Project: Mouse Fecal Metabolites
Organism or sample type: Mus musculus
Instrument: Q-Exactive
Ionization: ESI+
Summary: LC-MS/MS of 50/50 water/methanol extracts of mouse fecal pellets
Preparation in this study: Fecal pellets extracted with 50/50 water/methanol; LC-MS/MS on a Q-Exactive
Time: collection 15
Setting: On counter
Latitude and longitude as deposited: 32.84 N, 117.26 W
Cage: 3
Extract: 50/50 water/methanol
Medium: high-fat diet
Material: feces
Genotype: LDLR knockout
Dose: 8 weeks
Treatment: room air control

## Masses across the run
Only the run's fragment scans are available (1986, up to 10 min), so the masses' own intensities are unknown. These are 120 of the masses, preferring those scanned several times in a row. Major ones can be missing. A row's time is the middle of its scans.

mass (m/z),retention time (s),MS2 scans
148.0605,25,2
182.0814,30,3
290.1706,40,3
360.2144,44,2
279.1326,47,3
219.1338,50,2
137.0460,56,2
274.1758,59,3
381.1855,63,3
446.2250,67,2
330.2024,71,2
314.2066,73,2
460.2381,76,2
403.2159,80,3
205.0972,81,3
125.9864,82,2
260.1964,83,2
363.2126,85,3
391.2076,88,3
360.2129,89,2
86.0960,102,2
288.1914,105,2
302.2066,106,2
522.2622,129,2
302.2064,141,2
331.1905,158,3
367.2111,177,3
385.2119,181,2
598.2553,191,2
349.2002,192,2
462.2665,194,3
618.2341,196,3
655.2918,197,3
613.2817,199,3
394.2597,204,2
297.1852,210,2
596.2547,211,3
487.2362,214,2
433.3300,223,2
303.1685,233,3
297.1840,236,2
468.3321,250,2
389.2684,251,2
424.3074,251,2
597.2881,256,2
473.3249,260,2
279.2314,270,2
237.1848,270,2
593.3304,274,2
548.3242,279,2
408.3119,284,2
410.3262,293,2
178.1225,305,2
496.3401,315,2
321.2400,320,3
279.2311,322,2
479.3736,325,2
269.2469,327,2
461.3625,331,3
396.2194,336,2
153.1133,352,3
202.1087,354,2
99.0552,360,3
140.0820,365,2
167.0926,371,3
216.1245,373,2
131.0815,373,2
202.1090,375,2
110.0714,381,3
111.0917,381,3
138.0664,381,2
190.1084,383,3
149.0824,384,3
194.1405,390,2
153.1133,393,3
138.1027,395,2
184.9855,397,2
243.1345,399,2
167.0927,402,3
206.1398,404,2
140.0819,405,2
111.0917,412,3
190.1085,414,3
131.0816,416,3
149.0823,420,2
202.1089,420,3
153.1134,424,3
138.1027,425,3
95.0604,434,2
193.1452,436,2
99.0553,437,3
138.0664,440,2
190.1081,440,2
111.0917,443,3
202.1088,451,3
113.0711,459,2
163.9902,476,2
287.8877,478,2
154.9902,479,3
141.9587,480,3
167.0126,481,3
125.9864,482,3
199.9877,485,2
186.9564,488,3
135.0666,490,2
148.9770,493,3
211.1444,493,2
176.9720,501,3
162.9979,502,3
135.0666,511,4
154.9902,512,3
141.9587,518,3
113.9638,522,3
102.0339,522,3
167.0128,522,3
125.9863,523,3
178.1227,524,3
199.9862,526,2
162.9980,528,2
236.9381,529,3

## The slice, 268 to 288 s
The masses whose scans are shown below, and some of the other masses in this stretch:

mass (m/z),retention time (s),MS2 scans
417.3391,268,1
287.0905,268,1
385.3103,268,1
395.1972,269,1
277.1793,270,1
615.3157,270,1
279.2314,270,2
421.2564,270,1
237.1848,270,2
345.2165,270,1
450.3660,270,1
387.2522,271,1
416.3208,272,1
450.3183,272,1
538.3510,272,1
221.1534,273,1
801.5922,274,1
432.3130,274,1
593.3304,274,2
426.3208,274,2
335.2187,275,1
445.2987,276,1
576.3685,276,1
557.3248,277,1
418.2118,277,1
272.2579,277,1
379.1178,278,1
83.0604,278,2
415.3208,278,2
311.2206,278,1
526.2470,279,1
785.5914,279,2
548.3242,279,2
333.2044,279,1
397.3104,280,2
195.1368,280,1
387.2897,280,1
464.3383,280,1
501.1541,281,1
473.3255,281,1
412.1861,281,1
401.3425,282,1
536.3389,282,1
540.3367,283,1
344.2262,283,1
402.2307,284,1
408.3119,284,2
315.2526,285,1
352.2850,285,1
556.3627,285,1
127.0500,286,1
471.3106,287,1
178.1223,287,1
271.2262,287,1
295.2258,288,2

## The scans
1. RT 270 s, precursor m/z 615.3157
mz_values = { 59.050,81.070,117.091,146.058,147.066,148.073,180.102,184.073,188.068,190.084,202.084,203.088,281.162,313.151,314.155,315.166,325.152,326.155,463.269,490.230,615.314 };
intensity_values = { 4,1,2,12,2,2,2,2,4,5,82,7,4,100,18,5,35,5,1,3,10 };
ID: Likely Urobilinogen, CCC1=C(C)C(Cc2[nH]c(Cc3[nH]c(CC4NC(=O)C(C)=C4CC)c(C)c3CCC(=O)O)c(CCC(=O)O)c2C)NC1=O (C33H44N4O6, [M+Na]+). Confidence 0.73. Likely class: Tetrapyrroles and derivatives.
Structure candidates for C33H44N4O6 [M+Na]+, most likely first:
  Urobilinogen, CCC1=C(C)C(Cc2[nH]c(Cc3[nH]c(CC4NC(=O)C(C)=C4CC)c(C)c3CCC(=O)O)c(CCC(=O)O)c2C)NC1=O 73%
  CCC1=C(C)C(Cc2[nH]c(Cc3[nH]c(CC4NC(=O)C(CC)=C4C)c(C)c3CCC(=O)O)c(CCC(=O)O)c2C)NC1=O 8%
  something else 19%
Peaks:
  615.314 C33H44N4NaO6+ (precursor)
  146.058 C7H9NNaO+
  59.050 C3H7O+

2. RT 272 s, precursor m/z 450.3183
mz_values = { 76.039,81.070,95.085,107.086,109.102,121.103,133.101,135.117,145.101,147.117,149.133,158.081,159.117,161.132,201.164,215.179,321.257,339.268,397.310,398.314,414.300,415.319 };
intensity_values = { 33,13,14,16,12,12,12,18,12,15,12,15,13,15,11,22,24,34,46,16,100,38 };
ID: Level 2: glycodeoxycholic acid | C26H43NO5 | [M+H]+ | CC(CCC(=O)NCC(=O)O)C1CCC2C3CCC4CC(O)CCC4(C)C3CC(O)C12C The spectrum does not separate it from Glycoursodeoxycholic acid (CC(CCC(=O)NCC(=O)O)C1CCC2C3C(O)CC4CC(O)CCC4(C)C3CCC12C).
Peaks:
  414.300 C26H40NO3+
  339.268 C24H35O+
  321.257 C24H33+
  215.179 C16H23+
  201.164 C15H21+
  161.132 C12H17+
  159.117 C12H15+
  158.081 C7H12NO3+
  149.133 C11H17+
  147.117 C11H15+
  145.101 C11H13+
  135.117 C10H15+
  133.101 C10H13+
  109.102 C8H13+
  107.086 C8H11+
  95.085 C7H11+
  81.070 C6H9+
  76.039 C2H6NO2+

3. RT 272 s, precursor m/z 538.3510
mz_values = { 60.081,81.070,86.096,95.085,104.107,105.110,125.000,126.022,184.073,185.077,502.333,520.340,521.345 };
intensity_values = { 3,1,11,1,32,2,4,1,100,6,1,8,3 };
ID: Lipid LPC 18:1;O (C26H52NO8P, [M+H]+); chains and positions are not fixed. Confidence 0.91.
Peaks:
  520.340 C26H51NO7P+
  184.073 C5H15NO4P+
  125.000 C2H6O4P+
  104.107 C5H14NO+
  86.096 C5H12N+

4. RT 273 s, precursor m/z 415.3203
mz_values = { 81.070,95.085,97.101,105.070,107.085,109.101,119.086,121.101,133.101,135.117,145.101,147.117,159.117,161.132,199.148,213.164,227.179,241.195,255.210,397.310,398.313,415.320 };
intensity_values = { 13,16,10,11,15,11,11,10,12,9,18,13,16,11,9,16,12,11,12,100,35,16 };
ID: Ion formula C27H43O3+; adduct and structure open. Confidence 1.00. Likely class: Steroids and steroid derivatives.
Peaks:
  415.320 C27H43O3+ (precursor)
  397.310 C27H41O2+
  255.210 C19H27+
  241.195 C18H25+
  227.179 C17H23+
  213.164 C16H21+
  199.148 C15H19+
  161.132 C12H17+
  159.117 C12H15+
  147.117 C11H15+
  145.101 C11H13+
  135.117 C10H15+
  133.101 C10H13+
  121.101 C9H13+
  119.086 C9H11+
  109.101 C8H13+
  107.085 C8H11+
  105.070 C8H9+
  97.101 C7H13+
  95.085 C7H11+
  81.070 C6H9+

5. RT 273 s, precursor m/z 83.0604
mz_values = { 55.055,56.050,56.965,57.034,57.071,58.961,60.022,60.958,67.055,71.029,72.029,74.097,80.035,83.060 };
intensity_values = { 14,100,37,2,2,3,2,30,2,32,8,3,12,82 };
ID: Ion formula C4H7N2+; adduct and structure open. A better scan would help confirm this.

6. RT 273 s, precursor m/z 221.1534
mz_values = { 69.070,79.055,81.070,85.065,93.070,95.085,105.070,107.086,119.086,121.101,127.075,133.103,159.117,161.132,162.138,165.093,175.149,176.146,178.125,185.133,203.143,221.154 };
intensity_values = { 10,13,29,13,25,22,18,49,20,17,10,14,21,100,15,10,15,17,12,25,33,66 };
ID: Ion formula C14H21O2+; adduct and structure open. Confidence 1.00.
Peaks:
  221.154 C14H21O2+ (precursor)
  203.143 C14H19O+
  185.133 C14H17+
  175.149 C13H19+
  161.132 C12H17+
  159.117 C12H15+
  127.075 C7H11O2+
  121.101 C9H13+
  119.086 C9H11+
  107.086 C8H11+
  105.070 C8H9+
  95.085 C7H11+
  93.070 C7H9+
  85.065 C5H9O+
  81.070 C6H9+
  79.055 C6H7+
  69.070 C5H9+

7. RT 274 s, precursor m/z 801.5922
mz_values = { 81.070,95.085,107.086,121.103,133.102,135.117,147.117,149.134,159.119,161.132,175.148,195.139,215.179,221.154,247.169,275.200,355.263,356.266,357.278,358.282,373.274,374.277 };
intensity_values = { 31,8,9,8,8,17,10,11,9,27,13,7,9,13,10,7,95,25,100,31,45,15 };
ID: Small ions: 161.132 C12H17+, 147.117 C11H15+, 135.117 C10H15+, 133.102 C10H13+, 107.086 C8H11+, 95.085 C7H11+, 81.070 C6H9+.

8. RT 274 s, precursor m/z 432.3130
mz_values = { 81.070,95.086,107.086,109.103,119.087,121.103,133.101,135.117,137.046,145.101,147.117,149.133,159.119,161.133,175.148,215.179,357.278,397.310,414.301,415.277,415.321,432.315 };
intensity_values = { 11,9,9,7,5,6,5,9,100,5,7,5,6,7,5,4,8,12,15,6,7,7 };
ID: Best ion formula, uncertain: C26H42NO4+. This ion alone may not settle the call. Confidence 0.77.
Peaks:
  432.315 C26H42NO4+ (precursor)
  414.301 C26H40NO3+
  357.278 C24H37O2+
  215.179 C16H23+
  175.148 C13H19+
  161.133 C12H17+
  149.133 C11H17+
  147.117 C11H15+
  145.101 C11H13+
  135.117 C10H15+
  133.101 C10H13+
  109.103 C8H13+
  107.086 C8H11+
  95.086 C7H11+
  81.070 C6H9+

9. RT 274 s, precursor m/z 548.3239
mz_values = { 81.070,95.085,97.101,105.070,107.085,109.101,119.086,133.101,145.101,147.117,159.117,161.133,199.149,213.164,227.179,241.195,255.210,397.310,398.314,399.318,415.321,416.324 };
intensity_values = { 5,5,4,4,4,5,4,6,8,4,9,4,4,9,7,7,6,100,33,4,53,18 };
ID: Likely formula C27H46O8S ([M+NH4]+, ion C27H50NO8S+). Confidence 0.90.
Structure candidates for C27H46O8S [M+NH4]+, most likely first:
  CC(CCCC(C)C1CCC2C3C(O)CC4CC(OS(=O)(=O)O)CCC4(C)C3CC(O)C12C)C(=O)O (in silico) 10%
  something else 90%
Peaks:
  415.321 C24H47O3S+
  397.310 C24H45O2S+
  255.210 C19H27+
  241.195 C18H25+
  227.179 C17H23+
  213.164 C16H21+
  199.149 C15H19+
  161.133 C12H17+
  159.117 C12H15+
  145.101 C11H13+
  133.101 C10H13+
  109.101 C8H13+
  107.085 C8H11+
  97.101 C7H13+
  95.085 C7H11+
  81.070 C6H9+

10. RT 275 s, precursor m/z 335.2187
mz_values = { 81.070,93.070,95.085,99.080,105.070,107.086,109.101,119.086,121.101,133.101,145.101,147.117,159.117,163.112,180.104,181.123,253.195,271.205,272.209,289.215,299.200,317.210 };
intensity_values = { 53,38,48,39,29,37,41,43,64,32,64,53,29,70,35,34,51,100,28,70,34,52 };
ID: Level 3: C20H30O4 | [M+H]+ | C=CC1(C)CC(O)C2(CCC3C(C)(C(=O)O)CCCC3(C)C2=O)C1 or isomer. Class: Organooxygen compounds.
Peaks:
  317.210 C20H29O3+
  299.200 C20H27O2+
  289.215 C19H29O2+
  271.205 C19H27O+
  253.195 C19H25+
  163.112 C11H15O+
  159.117 C12H15+
  147.117 C11H15+
  145.101 C11H13+
  133.101 C10H13+
  121.101 C9H13+
  119.086 C9H11+
  109.101 C8H13+
  107.086 C8H11+
  105.070 C8H9+

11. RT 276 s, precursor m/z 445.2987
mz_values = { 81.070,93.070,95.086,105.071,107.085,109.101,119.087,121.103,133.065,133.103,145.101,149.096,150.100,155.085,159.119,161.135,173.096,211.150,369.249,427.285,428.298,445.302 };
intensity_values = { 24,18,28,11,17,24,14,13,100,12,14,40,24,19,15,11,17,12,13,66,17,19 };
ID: Best ion formula, uncertain: C27H41O5+. Confidence 0.54.
Structure candidates for C27H40O5 [M+H]+, most likely first:
  calcitriol 26,23-lactone, C=C1C(=CC=C2CCCC3(C)C2CCC3C(C)CC2CC(C)(O)C(=O)O2)CC(O)CC1O 11%
  something else 89%
Peaks:
  427.285 C27H39O4+
  173.096 C12H13O+
  155.085 C12H11+
  149.096 C10H13O+
  145.101 C11H13+
  133.065 C9H9O+
  119.087 C9H11+
  109.101 C8H13+
  107.085 C8H11+
  105.071 C8H9+
  95.086 C7H11+
  93.070 C7H9+
  81.070 C6H9+

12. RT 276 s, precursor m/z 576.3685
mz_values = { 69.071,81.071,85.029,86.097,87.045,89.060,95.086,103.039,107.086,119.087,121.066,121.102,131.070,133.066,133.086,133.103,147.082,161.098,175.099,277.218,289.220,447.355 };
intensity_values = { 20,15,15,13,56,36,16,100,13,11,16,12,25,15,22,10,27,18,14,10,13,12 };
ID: Likely formula C29H50O10 ([M+NH4]+, ion C29H54NO10+). A better scan would help confirm this. Confidence 0.76.
Peaks:
  277.218 C18H29O2+
  133.086 C6H13O3+
  133.066 C9H9O+
  131.070 C6H11O3+
  121.102 C9H13+
  121.066 C8H9O+
  119.087 C9H11+
  107.086 C8H11+
  103.039 C4H7O3+
  95.086 C7H11+
  89.060 C4H9O2+
  87.045 C4H7O2+
  85.029 C4H5O2+
  81.071 C6H9+
  69.071 C5H9+

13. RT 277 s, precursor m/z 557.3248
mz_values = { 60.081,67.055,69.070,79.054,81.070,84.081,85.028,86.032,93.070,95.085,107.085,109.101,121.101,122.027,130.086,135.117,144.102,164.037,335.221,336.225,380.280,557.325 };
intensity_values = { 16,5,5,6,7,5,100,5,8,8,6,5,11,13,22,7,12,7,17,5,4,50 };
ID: Small ions: 135.117 C10H15+, 121.101 C9H13+, 109.101 C8H13+, 107.085 C8H11+, 95.085 C7H11+, 93.070 C7H9+, 85.028 C4H5O2+, 81.070 C6H9+, 79.054 C6H7+, 67.055 C5H7+, 60.081 C3H10N+. Commonly read as 85.028 (the acylcarnitine marker), though other structures fit.

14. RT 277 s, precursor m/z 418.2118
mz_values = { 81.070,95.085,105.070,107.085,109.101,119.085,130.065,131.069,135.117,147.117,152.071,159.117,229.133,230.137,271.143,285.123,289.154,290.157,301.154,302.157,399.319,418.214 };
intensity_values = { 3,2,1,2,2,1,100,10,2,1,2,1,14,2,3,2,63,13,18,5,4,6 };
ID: Likely formula C25H27N3O3 ([M+H]+, ion C25H28N3O3+). Confidence 0.89.
Peaks:
  418.214 C25H28N3O3+ (precursor)
  301.154 C17H21N2O3+
  289.154 C16H21N2O3+
  229.133 C14H17N2O+
  130.065 C9H8N+

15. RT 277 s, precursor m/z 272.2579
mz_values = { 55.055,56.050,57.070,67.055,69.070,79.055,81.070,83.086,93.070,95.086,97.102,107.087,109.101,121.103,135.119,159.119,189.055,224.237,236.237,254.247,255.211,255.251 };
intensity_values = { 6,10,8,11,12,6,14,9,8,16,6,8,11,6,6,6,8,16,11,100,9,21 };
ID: Tentatively the lipid SPB 16:1;O2 (C16H33NO2, [M+H]+). Confidence 0.56.
Peaks:
  254.247 C16H32NO+
  236.237 C16H30N+
  224.237 C15H30N+
  109.101 C8H13+
  107.087 C8H11+
  97.102 C7H13+
  95.086 C7H11+
  93.070 C7H9+
  83.086 C6H11+
  81.070 C6H9+
  79.055 C6H7+
  69.070 C5H9+
  67.055 C5H7+
  57.070 C4H9+
  56.050 C3H6N+
  55.055 C4H7+

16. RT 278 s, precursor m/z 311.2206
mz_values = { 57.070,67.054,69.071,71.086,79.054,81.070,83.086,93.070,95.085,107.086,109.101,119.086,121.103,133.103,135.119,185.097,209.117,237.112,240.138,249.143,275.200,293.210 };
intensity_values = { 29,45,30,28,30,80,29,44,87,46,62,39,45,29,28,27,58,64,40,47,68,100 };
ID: Best ion formula, uncertain: C18H31O4+. Confidence 0.75.
Peaks:
  293.210 C18H29O3+
  275.200 C18H27O2+
  209.117 C12H17O3+
  119.086 C9H11+
  109.101 C8H13+
  107.086 C8H11+
  95.085 C7H11+
  93.070 C7H9+
  83.086 C6H11+
  81.070 C6H9+
  79.054 C6H7+
  71.086 C5H11+
  69.071 C5H9+
  67.054 C5H7+
  57.070 C4H9+

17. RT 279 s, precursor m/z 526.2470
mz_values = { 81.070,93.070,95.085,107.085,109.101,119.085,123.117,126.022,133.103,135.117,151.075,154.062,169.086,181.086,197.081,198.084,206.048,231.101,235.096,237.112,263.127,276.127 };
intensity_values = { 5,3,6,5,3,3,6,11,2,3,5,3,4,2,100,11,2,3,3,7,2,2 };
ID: Small ions: 123.117 C9H15+, 107.085 C8H11+, 95.085 C7H11+.

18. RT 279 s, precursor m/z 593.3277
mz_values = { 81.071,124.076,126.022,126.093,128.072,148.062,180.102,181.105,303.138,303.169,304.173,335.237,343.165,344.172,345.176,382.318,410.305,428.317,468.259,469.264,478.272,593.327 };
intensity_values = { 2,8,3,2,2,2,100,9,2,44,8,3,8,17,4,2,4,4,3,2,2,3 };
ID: Elutes with scan 1, and together they fit one molecule, C33H44N4O6, as [M+Na]+ there and [M+H]+ here. [M+H]+ of C33H44N4O6; best candidate, uncertain: Urobilinogen, CCC1=C(C)C(Cc2[nH]c(Cc3[nH]c(CC4NC(=O)C(C)=C4CC)c(C)c3CCC(=O)O)c(CCC(=O)O)c2C)NC1=O. Confidence 0.59. Likely class: Tetrapyrroles and derivatives.
Structure candidates for C33H44N4O6 [M+H]+, most likely first:
  Urobilinogen, CCC1=C(C)C(Cc2[nH]c(Cc3[nH]c(CC4NC(=O)C(C)=C4CC)c(C)c3CCC(=O)O)c(CCC(=O)O)c2C)NC1=O 59%
  CCC1=C(C)C(Cc2[nH]c(Cc3[nH]c(CC4NC(=O)C(CC)=C4C)c(C)c3CCC(=O)O)c(CCC(=O)O)c2C)NC1=O 9%
  something else 32%
Peaks:
  593.327 C33H45N4O6+ (precursor)
  343.165 C19H23N2O4+
  303.169 C17H23N2O3+
  180.102 C10H14NO2+
  124.076 C7H10NO+

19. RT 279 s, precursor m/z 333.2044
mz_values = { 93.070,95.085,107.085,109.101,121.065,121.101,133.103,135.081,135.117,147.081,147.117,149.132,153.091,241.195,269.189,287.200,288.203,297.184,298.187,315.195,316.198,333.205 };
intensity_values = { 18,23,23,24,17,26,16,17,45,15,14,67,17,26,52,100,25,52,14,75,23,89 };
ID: Likely formula C20H28O4 ([M+H]+, ion C20H29O4+). Confidence 0.92.
Structure candidates for C20H28O4 [M+H]+, most likely first:
  pinusolidic acid, C=C1CCC2C(C)(C(=O)O)CCCC2(C)C1CCC1=CCOC1=O 27%
  CC1CCC2C3(C)CCCC2(OC3=O)C1(C)CCC1=CC(=O)OC1 7%
  something else 66%
Peaks:
  333.205 C20H29O4+ (precursor)
  315.195 C20H27O3+
  297.184 C20H25O2+
  287.200 C19H27O2+
  269.189 C19H25O+
  241.195 C18H25+
  153.091 C9H13O2+
  149.132 C11H17+
  147.117 C11H15+
  147.081 C10H11O+
  135.117 C10H15+
  135.081 C9H11O+
  121.101 C9H13+
  121.065 C8H9O+
  109.101 C8H13+
  107.085 C8H11+
  95.085 C7H11+
  93.070 C7H9+

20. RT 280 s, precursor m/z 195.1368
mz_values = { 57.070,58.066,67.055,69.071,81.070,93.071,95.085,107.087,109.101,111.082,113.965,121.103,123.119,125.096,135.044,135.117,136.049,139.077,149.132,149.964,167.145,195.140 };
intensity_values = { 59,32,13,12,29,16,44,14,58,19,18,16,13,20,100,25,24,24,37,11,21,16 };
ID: Ion formula C12H19O2+; adduct and structure open. Confidence 1.00.
Peaks:
  195.140 C12H19O2+ (precursor)
  149.132 C11H17+
  135.117 C10H15+
  125.096 C8H13O+
  111.082 C7H11O+
  109.101 C8H13+
  107.087 C8H11+
  95.085 C7H11+
  93.071 C7H9+
  81.070 C6H9+
  69.071 C5H9+
  67.055 C5H7+
  57.070 C4H9+

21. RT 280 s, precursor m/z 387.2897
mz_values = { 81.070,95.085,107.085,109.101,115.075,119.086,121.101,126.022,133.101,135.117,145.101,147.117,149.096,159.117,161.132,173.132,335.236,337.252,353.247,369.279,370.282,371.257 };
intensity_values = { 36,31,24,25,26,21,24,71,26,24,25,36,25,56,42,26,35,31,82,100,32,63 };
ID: Ion formula C25H39O3+; adduct and structure open. Confidence 0.99. Likely class: Steroids and steroid derivatives.
Structure candidates, most likely first:
  COC(=O)CCC(C)C1CCC2C3CC(=O)C4CC=CCC4(C)C3CCC12C as [M+H]+ 7%
  COC(=O)CCC(C)C1CCC2C3C(O)C(O)C4CC(O)CCC4(C)C3CCC12C as [M+H-2H2O]+ 4%
  COC(=O)CCC(C)C1CCC2C3C=CC4CC(=O)CCC4(C)C3CCC12C as [M+H]+ 4%
  something else 85%
Peaks:
  371.257 C24H35O3+
  369.279 C25H37O2+
  353.247 C24H33O2+
  337.252 C24H33O+
  335.236 C24H31O+
  173.132 C13H17+
  161.132 C12H17+
  159.117 C12H15+
  149.096 C10H13O+
  147.117 C11H15+
  145.101 C11H13+
  135.117 C10H15+
  133.101 C10H13+
  121.101 C9H13+
  119.086 C9H11+
  115.075 C6H11O2+
  109.101 C8H13+
  107.085 C8H11+
  95.085 C7H11+
  81.070 C6H9+

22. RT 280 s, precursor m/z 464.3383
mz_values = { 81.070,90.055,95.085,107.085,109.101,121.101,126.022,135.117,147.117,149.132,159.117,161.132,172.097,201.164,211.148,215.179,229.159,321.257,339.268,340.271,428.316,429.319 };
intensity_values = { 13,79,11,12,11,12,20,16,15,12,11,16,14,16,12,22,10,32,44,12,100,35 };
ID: [M+H]+, C27H45NO5, CC(NC(=O)CCC(C)C1CCC2C3CCC4CC(O)CCC4(C)C3CC(O)C12C)C(=O)O, Ala-DCA [level 2] Alternative with the same formula: Ala-HDCA (CC(NC(=O)CCC(C)C1CCC2C3CC(O)C4CC(O)CCC4(C)C3CCC12C)C(=O)O).
Peaks:
  428.316 C27H42NO3+
  339.268 C24H35O+
  321.257 C24H33+
  229.159 C16H21O+
  215.179 C16H23+
  211.148 C16H19+
  201.164 C15H21+
  172.097 C8H14NO3+
  161.132 C12H17+
  159.117 C12H15+
  149.132 C11H17+
  147.117 C11H15+
  135.117 C10H15+
  121.101 C9H13+
  109.101 C8H13+
  107.085 C8H11+
  95.085 C7H11+
  90.055 C3H8NO2+
  81.070 C6H9+

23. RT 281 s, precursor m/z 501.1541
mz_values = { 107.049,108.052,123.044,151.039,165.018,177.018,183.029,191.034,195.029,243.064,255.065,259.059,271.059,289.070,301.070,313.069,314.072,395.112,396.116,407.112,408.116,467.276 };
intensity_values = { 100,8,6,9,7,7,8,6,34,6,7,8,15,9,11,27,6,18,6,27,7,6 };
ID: Likely formula C29H24O8 ([M+H]+, ion C29H25O8+). Confidence 0.95.
Structure candidates for C29H24O8 [M+H]+, most likely first:
  gericudranin D, O=C1c2c(O)c(Cc3ccc(O)cc3)c(O)c(Cc3ccc(O)cc3)c2OC(c2ccc(O)cc2)C1O 13%
  something else 87%
Peaks:
  407.112 C23H19O7+
  395.112 C22H19O7+
  313.069 C17H13O6+
  301.070 C16H13O6+
  289.070 C15H13O6+
  271.059 C15H11O5+
  259.059 C14H11O5+
  255.065 C15H11O4+
  243.064 C14H11O4+
  195.029 C9H7O5+
  191.034 C10H7O4+
  183.029 C8H7O5+
  177.018 C9H5O4+
  165.018 C8H5O4+
  151.039 C8H7O3+
  123.044 C7H7O2+
  107.049 C7H7O+

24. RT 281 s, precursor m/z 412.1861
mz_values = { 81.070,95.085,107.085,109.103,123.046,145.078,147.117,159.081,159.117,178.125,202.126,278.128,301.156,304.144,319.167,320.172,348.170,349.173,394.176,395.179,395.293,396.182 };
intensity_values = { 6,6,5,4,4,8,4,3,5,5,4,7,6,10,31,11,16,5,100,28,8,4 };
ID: Likely formula C22H25N3O5 ([M+H]+, ion C22H26N3O5+). Confidence 0.72.
Peaks:
  394.176 C22H24N3O4+
  348.170 C21H22N3O2+
  319.167 C17H23N2O4+
  304.144 C19H18N3O+
  301.156 C17H21N2O3+
  278.128 C17H16N3O+
  159.117 C12H15+
  107.085 C8H11+
  95.085 C7H11+
  81.070 C6H9+

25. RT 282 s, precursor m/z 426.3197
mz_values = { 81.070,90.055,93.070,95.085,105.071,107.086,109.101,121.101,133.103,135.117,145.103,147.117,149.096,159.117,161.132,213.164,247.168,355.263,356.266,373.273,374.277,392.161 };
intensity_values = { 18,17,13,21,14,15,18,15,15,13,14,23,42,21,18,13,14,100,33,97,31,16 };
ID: Ion formula C24H44NO5+; adduct and structure open. Confidence 1.00. Likely class: Steroids and steroid derivatives.
Peaks:
  373.273 C24H37O3+
  355.263 C24H35O2+
  213.164 C16H21+
  161.132 C12H17+
  159.117 C12H15+
  149.096 C10H13O+
  147.117 C11H15+
  135.117 C10H15+
  121.101 C9H13+
  109.101 C8H13+
  107.086 C8H11+
  105.071 C8H9+
  95.085 C7H11+
  93.070 C7H9+
  81.070 C6H9+

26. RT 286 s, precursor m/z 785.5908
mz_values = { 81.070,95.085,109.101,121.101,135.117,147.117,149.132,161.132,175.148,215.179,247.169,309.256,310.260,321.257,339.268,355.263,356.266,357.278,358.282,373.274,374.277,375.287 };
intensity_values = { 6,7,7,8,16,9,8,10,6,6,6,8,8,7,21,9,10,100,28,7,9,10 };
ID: Ion formula C48H81O8+; adduct and structure open. Confidence 1.00.
Peaks:
  375.287 C24H39O3+
  373.274 C24H37O3+
  357.278 C24H37O2+
  355.263 C24H35O2+
  339.268 C24H35O+
  321.257 C24H33+
  309.256 C23H33+
  247.169 C16H23O2+
  215.179 C16H23+
  175.148 C13H19+
  161.132 C12H17+
  149.132 C11H17+
  147.117 C11H15+
  135.117 C10H15+
  121.101 C9H13+
  109.101 C8H13+
  95.085 C7H11+
  81.070 C6H9+

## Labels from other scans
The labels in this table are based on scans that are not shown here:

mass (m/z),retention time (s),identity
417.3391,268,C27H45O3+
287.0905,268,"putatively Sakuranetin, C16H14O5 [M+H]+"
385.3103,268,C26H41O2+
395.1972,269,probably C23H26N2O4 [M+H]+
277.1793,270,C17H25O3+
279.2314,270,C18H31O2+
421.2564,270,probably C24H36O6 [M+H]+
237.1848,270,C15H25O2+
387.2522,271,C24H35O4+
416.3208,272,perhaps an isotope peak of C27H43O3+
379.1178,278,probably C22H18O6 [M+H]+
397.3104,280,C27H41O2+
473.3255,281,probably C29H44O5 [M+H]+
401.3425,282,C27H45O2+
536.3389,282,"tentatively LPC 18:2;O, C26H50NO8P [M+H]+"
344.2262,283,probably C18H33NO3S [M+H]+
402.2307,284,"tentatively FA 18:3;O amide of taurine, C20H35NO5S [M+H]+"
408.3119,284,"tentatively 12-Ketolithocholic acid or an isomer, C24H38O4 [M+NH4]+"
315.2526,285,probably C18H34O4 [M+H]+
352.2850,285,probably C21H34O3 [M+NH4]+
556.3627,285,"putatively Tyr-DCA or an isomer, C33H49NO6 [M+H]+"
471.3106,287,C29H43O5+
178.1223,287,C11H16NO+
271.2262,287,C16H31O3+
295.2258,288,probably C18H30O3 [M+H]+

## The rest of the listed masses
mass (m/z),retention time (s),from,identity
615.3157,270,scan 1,"likely Urobilinogen, C33H44N4O6 [M+Na]+"
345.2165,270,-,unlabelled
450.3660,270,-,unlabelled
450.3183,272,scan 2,"putatively glycodeoxycholic acid or an isomer, C26H43NO5 [M+H]+"
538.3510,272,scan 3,"LPC 18:1;O, C26H52NO8P [M+H]+"
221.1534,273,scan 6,C14H21O2+
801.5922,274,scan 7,unlabelled
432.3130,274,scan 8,tentatively C26H42NO4+
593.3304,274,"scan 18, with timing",probably [M+H]+ of the molecule that gives 615.3157 (likely Urobilinogen)
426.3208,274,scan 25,C24H44NO5+
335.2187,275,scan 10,"tentatively C=CC1(C)CC(O)C2(CCC3C(C)(C(=O)O)CCCC3(C)C2=O)C1 or an isomer, C20H30O4 [M+H]+"
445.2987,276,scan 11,tentatively C27H41O5+
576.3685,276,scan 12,probably C29H50O10 [M+NH4]+
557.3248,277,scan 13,unlabelled
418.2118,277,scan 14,probably C25H27N3O3 [M+H]+
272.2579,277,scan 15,"tentatively SPB 16:1;O2, C16H33NO2 [M+H]+"
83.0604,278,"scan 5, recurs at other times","probably C4H7N2+ (perhaps background, or a peak's tail)"
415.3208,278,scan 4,C27H43O3+
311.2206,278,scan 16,tentatively C18H31O4+
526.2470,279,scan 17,unlabelled
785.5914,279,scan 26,C48H81O8+
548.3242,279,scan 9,probably C27H46O8S [M+NH4]+
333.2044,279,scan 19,probably C20H28O4 [M+H]+
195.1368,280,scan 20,C12H19O2+
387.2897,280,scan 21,C25H39O3+
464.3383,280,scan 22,"putatively Ala-DCA or an isomer, C27H45NO5 [M+H]+"
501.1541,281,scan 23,probably C29H24O8 [M+H]+
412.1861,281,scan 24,probably C22H25N3O5 [M+H]+
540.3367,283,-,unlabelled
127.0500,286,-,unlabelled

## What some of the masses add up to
- At 270 s, 2 masses probably come from one molecule, likely Urobilinogen (C33H44N4O6): 615.3157 [M+Na]+ and 593.3304 [M+H]+.